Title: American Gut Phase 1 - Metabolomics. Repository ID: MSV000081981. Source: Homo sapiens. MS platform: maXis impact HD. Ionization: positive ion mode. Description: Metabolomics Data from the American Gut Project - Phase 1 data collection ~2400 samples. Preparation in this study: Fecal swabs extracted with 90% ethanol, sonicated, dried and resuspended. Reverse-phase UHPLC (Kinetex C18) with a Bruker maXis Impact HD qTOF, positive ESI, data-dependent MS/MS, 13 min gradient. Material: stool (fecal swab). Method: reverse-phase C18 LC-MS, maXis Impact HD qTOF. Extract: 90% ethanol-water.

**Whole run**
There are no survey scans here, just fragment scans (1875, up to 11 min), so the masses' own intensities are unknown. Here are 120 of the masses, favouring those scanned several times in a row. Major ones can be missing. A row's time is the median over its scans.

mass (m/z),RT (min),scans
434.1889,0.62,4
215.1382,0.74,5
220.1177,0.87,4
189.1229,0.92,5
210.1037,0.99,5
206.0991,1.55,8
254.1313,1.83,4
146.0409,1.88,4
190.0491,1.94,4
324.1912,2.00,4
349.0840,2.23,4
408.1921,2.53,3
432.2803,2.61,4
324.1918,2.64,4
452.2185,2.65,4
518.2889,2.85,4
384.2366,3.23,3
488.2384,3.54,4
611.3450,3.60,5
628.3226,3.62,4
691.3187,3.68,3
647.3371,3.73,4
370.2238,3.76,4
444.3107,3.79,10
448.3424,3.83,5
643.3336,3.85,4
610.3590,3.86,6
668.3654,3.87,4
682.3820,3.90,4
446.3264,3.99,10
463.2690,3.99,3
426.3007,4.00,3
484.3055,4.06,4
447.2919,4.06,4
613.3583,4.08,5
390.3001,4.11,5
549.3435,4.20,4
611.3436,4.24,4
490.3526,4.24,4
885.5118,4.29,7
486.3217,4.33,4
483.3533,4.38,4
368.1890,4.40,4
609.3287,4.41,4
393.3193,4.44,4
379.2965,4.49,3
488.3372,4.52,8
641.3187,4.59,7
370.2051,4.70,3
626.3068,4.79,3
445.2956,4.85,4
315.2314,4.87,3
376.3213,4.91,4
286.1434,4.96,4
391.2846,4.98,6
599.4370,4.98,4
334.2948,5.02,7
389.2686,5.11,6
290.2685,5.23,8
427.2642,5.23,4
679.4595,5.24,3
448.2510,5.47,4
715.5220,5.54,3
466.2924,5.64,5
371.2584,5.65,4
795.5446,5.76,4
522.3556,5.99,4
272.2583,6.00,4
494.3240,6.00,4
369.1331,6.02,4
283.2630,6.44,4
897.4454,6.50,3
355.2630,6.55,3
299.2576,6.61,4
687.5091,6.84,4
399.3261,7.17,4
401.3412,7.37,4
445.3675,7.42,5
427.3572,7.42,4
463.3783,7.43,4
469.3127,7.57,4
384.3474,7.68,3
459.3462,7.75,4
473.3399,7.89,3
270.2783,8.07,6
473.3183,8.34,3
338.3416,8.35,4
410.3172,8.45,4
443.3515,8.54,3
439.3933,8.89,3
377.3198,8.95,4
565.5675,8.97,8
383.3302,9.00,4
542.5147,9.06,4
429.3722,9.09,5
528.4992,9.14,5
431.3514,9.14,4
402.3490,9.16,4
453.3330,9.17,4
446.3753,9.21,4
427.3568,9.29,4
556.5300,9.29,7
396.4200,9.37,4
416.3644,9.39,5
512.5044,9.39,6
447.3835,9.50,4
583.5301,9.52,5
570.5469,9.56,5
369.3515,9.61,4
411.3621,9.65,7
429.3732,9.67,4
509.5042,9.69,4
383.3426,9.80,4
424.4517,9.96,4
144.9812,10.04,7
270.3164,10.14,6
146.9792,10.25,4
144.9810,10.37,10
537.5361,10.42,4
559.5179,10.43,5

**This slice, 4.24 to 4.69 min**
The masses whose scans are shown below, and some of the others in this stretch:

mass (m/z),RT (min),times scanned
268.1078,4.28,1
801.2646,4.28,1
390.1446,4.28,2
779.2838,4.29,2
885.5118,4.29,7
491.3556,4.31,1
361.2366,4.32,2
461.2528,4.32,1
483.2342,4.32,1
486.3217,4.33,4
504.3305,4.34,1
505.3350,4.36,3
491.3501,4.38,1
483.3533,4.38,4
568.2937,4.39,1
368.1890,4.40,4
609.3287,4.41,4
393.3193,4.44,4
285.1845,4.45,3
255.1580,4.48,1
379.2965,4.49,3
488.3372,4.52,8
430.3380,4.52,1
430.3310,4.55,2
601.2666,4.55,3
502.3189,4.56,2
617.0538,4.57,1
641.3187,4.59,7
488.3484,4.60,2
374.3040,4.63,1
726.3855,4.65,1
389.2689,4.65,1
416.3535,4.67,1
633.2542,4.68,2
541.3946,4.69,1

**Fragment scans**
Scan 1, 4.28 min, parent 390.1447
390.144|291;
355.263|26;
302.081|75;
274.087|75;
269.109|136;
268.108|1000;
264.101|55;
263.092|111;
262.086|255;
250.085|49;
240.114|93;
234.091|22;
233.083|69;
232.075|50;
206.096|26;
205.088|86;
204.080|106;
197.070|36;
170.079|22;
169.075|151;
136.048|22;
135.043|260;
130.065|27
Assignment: Neutral formula C22H19N3O4 ([M+H]+); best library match Tadalafil, SMILES CN1CC(=O)N2C(Cc3c([nH]c4ccccc34)C2c2ccc3c(c2)OCO3)C1=O.
Assigned peaks:
- 390.144 precursor
- 302.081 C19H12NO3+ loss of C3H8N2O
- 268.108 C15H14N3O2+ (piece *C1c2[nH]c3ccccc3c2CC2C(=O)N(C)CC(=O)N21)
- 264.101 C17H14NO2+
- 262.086 C17H12NO2+
- 250.085 C16H12NO2+
- 234.091 C16H12NO+
- 232.075 C16H10NO+
- 206.096 C15H12N+
- 204.080 C15H10N+
- 197.070 C12H9N2O+
- 169.075 C11H9N2+
- 135.043 C8H7O2+
- 130.065 C9H8N+ indolylmethyl (quinolinium)

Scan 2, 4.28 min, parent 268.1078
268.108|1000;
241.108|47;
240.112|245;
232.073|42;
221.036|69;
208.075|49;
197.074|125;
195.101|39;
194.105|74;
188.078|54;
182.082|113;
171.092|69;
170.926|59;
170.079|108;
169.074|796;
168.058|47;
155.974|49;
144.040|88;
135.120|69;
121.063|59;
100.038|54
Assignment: Tentative composition C15H14N3O2+.

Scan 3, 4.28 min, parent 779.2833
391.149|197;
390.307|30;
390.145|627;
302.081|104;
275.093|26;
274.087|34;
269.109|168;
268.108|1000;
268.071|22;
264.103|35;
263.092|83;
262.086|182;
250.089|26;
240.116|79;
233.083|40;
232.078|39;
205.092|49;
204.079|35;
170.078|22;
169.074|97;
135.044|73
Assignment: Appears at about the same time as scan 1, and the two masses fit one molecule, C22H19N3O4, as [M+H]+ there and [2M+H]+ here. Tentatively Tadalafil, CN1CC(=O)N2C(Cc3c([nH]c4ccccc34)C2c2ccc3c(c2)OCO3)C1=O or a related isomer (C22H19N3O4, [2M+H]+). This ion alone may not settle the call. (p = 0.51).
Assigned peaks:
- 302.081 C19H12NO3+
- 262.086 C17H12NO2+
- 205.092 C6H13N4O4+
- 135.044 C8H7O2+

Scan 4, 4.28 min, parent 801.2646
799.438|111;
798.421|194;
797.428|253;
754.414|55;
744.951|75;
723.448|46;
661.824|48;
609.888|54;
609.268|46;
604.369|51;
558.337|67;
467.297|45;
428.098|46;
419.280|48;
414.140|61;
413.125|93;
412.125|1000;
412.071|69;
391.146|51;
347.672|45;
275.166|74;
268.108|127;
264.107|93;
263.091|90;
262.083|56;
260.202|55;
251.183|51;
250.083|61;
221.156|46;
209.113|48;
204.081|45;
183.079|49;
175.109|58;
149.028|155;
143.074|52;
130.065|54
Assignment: Elutes with scan 1, and together they fit one molecule, C22H19N3O4, as [M+H]+ there and [2M+Na]+ here. Likely Tadalafil, CN1CC(=O)N2C(Cc3c([nH]c4ccccc34)C2c2ccc3c(c2)OCO3)C1=O or a close isomer (C22H19N3O4, [2M+Na]+). This ion alone may not settle the call. (p = 0.75).
Assigned peaks:
- 262.083 C15H13NNaO2+
- 250.083 C14H13NNaO2+
- 204.081 C15H10N+
- 183.079 C13H11O+
- 175.109 C10H16NaO+
- 130.065 C9H8N+

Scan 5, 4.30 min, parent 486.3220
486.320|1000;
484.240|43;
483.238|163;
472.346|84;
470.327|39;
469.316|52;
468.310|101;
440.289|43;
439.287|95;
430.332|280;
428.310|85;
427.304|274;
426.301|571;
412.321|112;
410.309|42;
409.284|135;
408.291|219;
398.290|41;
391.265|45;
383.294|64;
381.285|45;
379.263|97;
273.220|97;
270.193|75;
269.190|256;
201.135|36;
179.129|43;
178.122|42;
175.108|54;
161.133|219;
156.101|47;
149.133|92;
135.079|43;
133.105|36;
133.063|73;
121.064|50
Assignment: Tentative composition C29H44NO5+. A better scan would help confirm this.

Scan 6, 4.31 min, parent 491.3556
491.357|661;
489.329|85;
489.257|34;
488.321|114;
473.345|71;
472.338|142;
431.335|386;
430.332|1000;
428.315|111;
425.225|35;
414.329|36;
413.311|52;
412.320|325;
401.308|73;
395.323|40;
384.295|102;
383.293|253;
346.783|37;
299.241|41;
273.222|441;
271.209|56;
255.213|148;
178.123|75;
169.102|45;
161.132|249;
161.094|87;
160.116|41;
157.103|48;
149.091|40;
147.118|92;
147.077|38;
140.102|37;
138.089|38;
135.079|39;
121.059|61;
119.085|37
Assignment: Composition C29H48NO5+; not identified further. What was isolated is the M+1 isotope of that ion.

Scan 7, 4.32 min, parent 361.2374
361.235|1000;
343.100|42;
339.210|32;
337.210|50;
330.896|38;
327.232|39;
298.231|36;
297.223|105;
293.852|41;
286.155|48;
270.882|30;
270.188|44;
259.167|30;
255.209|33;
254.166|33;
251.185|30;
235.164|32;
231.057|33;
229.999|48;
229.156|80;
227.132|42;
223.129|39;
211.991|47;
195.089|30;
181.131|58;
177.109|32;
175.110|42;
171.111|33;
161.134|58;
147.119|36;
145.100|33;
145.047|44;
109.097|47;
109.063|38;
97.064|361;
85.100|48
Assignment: Composition C22H33O4+; not identified further.

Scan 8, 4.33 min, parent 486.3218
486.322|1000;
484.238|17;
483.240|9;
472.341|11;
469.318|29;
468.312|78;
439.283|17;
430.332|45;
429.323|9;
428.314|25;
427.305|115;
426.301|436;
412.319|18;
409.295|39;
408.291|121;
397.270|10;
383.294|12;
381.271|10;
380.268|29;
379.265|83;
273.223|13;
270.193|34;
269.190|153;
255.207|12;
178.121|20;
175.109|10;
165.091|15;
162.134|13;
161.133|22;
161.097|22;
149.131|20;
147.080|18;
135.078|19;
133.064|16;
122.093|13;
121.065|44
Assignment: Tentative composition C29H44NO5+. A better scan would help confirm this.

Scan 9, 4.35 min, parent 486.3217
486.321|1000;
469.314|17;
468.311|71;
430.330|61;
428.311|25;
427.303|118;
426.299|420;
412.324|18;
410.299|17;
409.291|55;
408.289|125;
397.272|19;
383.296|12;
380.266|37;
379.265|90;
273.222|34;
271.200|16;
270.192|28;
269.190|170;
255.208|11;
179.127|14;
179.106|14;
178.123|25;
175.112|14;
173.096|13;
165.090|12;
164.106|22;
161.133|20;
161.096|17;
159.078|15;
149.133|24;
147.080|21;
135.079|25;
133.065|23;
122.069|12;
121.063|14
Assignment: Tentative composition C29H44NO5+. A better scan would help confirm this. (p = 0.87).
Chance of each structure for C29H43NO5 [M+H]+:
- CC(=O)OC12CCC3C4CC=C5CC(O)CCC5(C)C4C(=O)C3C1(C)N1CC(C)CC(O)C1C2C, p=0.15
- something else, p=0.85
Assigned peaks:
- 486.321 precursor
- 430.330 C27H44NO3+ loss of C2O2
- 426.299 C27H40NO3+ loss of C2H4O2
- 408.289 C27H38NO2+ loss of C2H6O3
- 397.272 C26H37O3+ loss of C3H7NO2
- 178.123 C11H16NO+
- 164.106 C10H14NO+
- 161.096 C11H13O+
- 147.080 C10H11O+
- 135.079 C9H11O+
- 133.065 C9H9O+

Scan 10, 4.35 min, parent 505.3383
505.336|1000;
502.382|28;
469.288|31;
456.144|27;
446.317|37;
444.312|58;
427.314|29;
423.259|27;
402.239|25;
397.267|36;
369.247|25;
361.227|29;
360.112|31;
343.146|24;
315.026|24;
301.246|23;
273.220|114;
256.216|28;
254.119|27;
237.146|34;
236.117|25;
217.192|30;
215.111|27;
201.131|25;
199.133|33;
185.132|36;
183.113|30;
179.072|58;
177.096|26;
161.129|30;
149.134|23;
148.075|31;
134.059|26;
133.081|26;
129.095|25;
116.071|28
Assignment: Fragments with one fitting formula: 116.071 C5H10NO2+.

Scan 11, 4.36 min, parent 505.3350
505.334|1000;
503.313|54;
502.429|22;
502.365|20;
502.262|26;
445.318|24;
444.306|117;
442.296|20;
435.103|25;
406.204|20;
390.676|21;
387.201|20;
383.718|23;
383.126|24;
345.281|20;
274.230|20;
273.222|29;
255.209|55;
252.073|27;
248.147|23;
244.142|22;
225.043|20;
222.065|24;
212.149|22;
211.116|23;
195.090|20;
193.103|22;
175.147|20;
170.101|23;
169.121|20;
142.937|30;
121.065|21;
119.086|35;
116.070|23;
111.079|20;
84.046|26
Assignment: Tentative composition C24H50NaO9+. This ion alone may not settle the call.

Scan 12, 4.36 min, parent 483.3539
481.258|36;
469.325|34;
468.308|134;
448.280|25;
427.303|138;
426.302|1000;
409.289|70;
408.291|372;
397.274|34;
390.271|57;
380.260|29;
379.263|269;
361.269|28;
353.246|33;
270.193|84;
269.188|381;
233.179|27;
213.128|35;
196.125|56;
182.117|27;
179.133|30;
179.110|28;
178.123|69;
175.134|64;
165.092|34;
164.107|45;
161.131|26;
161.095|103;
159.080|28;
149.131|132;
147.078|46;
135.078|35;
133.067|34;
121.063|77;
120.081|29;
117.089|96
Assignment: Tentative composition C24H51O9+. A better scan would help confirm this. Some main peaks are unassigned, so the spectrum may be mixed.

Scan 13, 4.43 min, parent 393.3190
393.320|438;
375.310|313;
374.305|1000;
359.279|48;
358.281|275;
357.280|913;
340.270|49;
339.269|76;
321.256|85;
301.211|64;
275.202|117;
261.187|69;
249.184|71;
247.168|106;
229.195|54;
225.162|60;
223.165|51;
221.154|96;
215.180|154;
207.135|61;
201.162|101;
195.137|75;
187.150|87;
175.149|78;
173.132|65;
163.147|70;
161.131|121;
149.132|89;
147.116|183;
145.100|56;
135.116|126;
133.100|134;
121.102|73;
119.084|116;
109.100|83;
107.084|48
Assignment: Fragments with one fitting formula: 173.132 C13H17+, 163.147 C12H19+, 161.131 C12H17+, 149.132 C11H17+, 147.116 C11H15+, 145.100 C11H13+, 135.116 C10H15+, 133.100 C10H13+, 119.084 C9H11+, 109.100 C8H13+.

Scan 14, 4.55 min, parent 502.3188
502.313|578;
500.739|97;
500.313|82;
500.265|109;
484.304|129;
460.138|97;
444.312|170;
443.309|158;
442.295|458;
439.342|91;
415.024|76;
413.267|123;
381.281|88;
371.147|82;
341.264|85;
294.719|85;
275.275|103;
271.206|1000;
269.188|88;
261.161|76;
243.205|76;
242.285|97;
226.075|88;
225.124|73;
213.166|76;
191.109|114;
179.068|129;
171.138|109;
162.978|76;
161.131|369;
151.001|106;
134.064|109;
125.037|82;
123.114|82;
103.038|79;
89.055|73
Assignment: Precursor loses C2H4O2 to 442.295. Fragments with one fitting formula: 161.131 C12H17+, 103.038 C4H7O3+.

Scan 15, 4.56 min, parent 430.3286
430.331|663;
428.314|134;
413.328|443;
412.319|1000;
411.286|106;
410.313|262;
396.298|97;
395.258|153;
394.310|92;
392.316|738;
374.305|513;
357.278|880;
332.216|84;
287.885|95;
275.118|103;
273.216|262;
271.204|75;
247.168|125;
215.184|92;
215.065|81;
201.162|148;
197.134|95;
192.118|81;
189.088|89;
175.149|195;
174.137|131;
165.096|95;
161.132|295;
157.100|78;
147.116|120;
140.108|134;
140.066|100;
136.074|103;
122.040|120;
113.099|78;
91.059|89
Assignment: Fragments with one fitting formula: 161.132 C12H17+, 157.100 C12H13+, 147.116 C11H15+.

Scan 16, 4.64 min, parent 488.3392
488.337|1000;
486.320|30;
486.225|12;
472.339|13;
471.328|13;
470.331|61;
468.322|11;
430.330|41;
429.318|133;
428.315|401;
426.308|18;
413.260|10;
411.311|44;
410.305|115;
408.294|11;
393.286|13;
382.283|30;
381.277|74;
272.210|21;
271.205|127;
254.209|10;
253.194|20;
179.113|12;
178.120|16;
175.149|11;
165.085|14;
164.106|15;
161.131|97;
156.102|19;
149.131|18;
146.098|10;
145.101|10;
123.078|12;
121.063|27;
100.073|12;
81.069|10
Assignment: Likely formula C29H45NO5 ([M+H]+, ion C29H46NO5+). (p = 0.95).
Assigned peaks:
- 488.337 precursor
- 430.330 C27H44NO3+ loss of C2H2O2
- 428.315 C27H42NO3+ loss of C2H4O2
- 411.311 C27H41NO2+•
- 410.305 C27H40NO2+ loss of C2H6O3
- 381.277 C26H37O2+
- 271.205 C19H27O+
- 253.194 C19H25+
- 156.102 C8H14NO2+
- 149.131 C11H17+

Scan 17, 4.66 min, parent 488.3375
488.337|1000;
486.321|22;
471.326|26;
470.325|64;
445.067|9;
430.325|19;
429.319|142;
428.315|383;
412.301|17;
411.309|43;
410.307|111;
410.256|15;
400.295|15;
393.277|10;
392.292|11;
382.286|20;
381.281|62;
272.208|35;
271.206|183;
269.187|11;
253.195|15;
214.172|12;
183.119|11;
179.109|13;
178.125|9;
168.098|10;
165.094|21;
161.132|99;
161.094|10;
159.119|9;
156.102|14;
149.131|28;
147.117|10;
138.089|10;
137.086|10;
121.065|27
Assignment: Likely formula C29H45NO5 ([M+H]+, ion C29H46NO5+). (p = 0.95). Class: Steroids and steroid derivatives.
Assigned peaks:
- 488.337 precursor
- 470.325 C29H44NO4+ loss of H2O
- 428.315 C27H42NO3+ loss of C2H4O2
- 161.132 C12H17+
- 149.131 C11H17+
- 121.065 C8H9O+

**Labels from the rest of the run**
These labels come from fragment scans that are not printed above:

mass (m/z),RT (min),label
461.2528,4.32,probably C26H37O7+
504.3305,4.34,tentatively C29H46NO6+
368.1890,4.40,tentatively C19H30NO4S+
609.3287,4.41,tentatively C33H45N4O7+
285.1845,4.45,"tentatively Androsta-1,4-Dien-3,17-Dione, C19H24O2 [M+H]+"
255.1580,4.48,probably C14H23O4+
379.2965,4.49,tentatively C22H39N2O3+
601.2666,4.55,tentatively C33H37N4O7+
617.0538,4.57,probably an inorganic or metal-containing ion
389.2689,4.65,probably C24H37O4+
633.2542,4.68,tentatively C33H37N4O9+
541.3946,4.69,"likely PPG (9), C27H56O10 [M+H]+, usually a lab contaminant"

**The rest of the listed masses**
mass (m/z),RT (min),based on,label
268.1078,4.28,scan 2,tentatively C15H14N3O2+
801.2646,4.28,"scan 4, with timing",probably [2M+Na]+ of the molecule that gives 390.1446 (putatively Tadalafil)
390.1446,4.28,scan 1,"putatively Tadalafil, C22H19N3O4 [M+H]+"
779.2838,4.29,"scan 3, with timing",probably [2M+H]+ of the molecule that gives 390.1446 (putatively Tadalafil)
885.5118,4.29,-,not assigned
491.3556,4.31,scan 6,perhaps an isotope peak of C29H48NO5+
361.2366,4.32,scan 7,probably C22H33O4+
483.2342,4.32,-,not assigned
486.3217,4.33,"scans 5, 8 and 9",tentatively C29H44NO5+
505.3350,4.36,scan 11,tentatively C24H50NaO9+
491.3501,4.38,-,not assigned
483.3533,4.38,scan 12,tentatively C24H51O9+ (the spectrum may be mixed)
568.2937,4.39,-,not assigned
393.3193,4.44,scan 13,not assigned
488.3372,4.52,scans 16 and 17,probably C29H45NO5 [M+H]+
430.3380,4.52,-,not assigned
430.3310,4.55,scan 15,not assigned
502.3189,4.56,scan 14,not assigned
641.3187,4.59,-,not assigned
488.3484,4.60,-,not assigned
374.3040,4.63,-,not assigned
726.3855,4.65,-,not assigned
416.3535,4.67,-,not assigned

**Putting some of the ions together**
- At 4.28 min, 3 masses probably come from one molecule, putatively Tadalafil (C22H19N3O4): 390.1446 [M+H]+, 779.2838 [2M+H]+ and 801.2646 [2M+Na]+.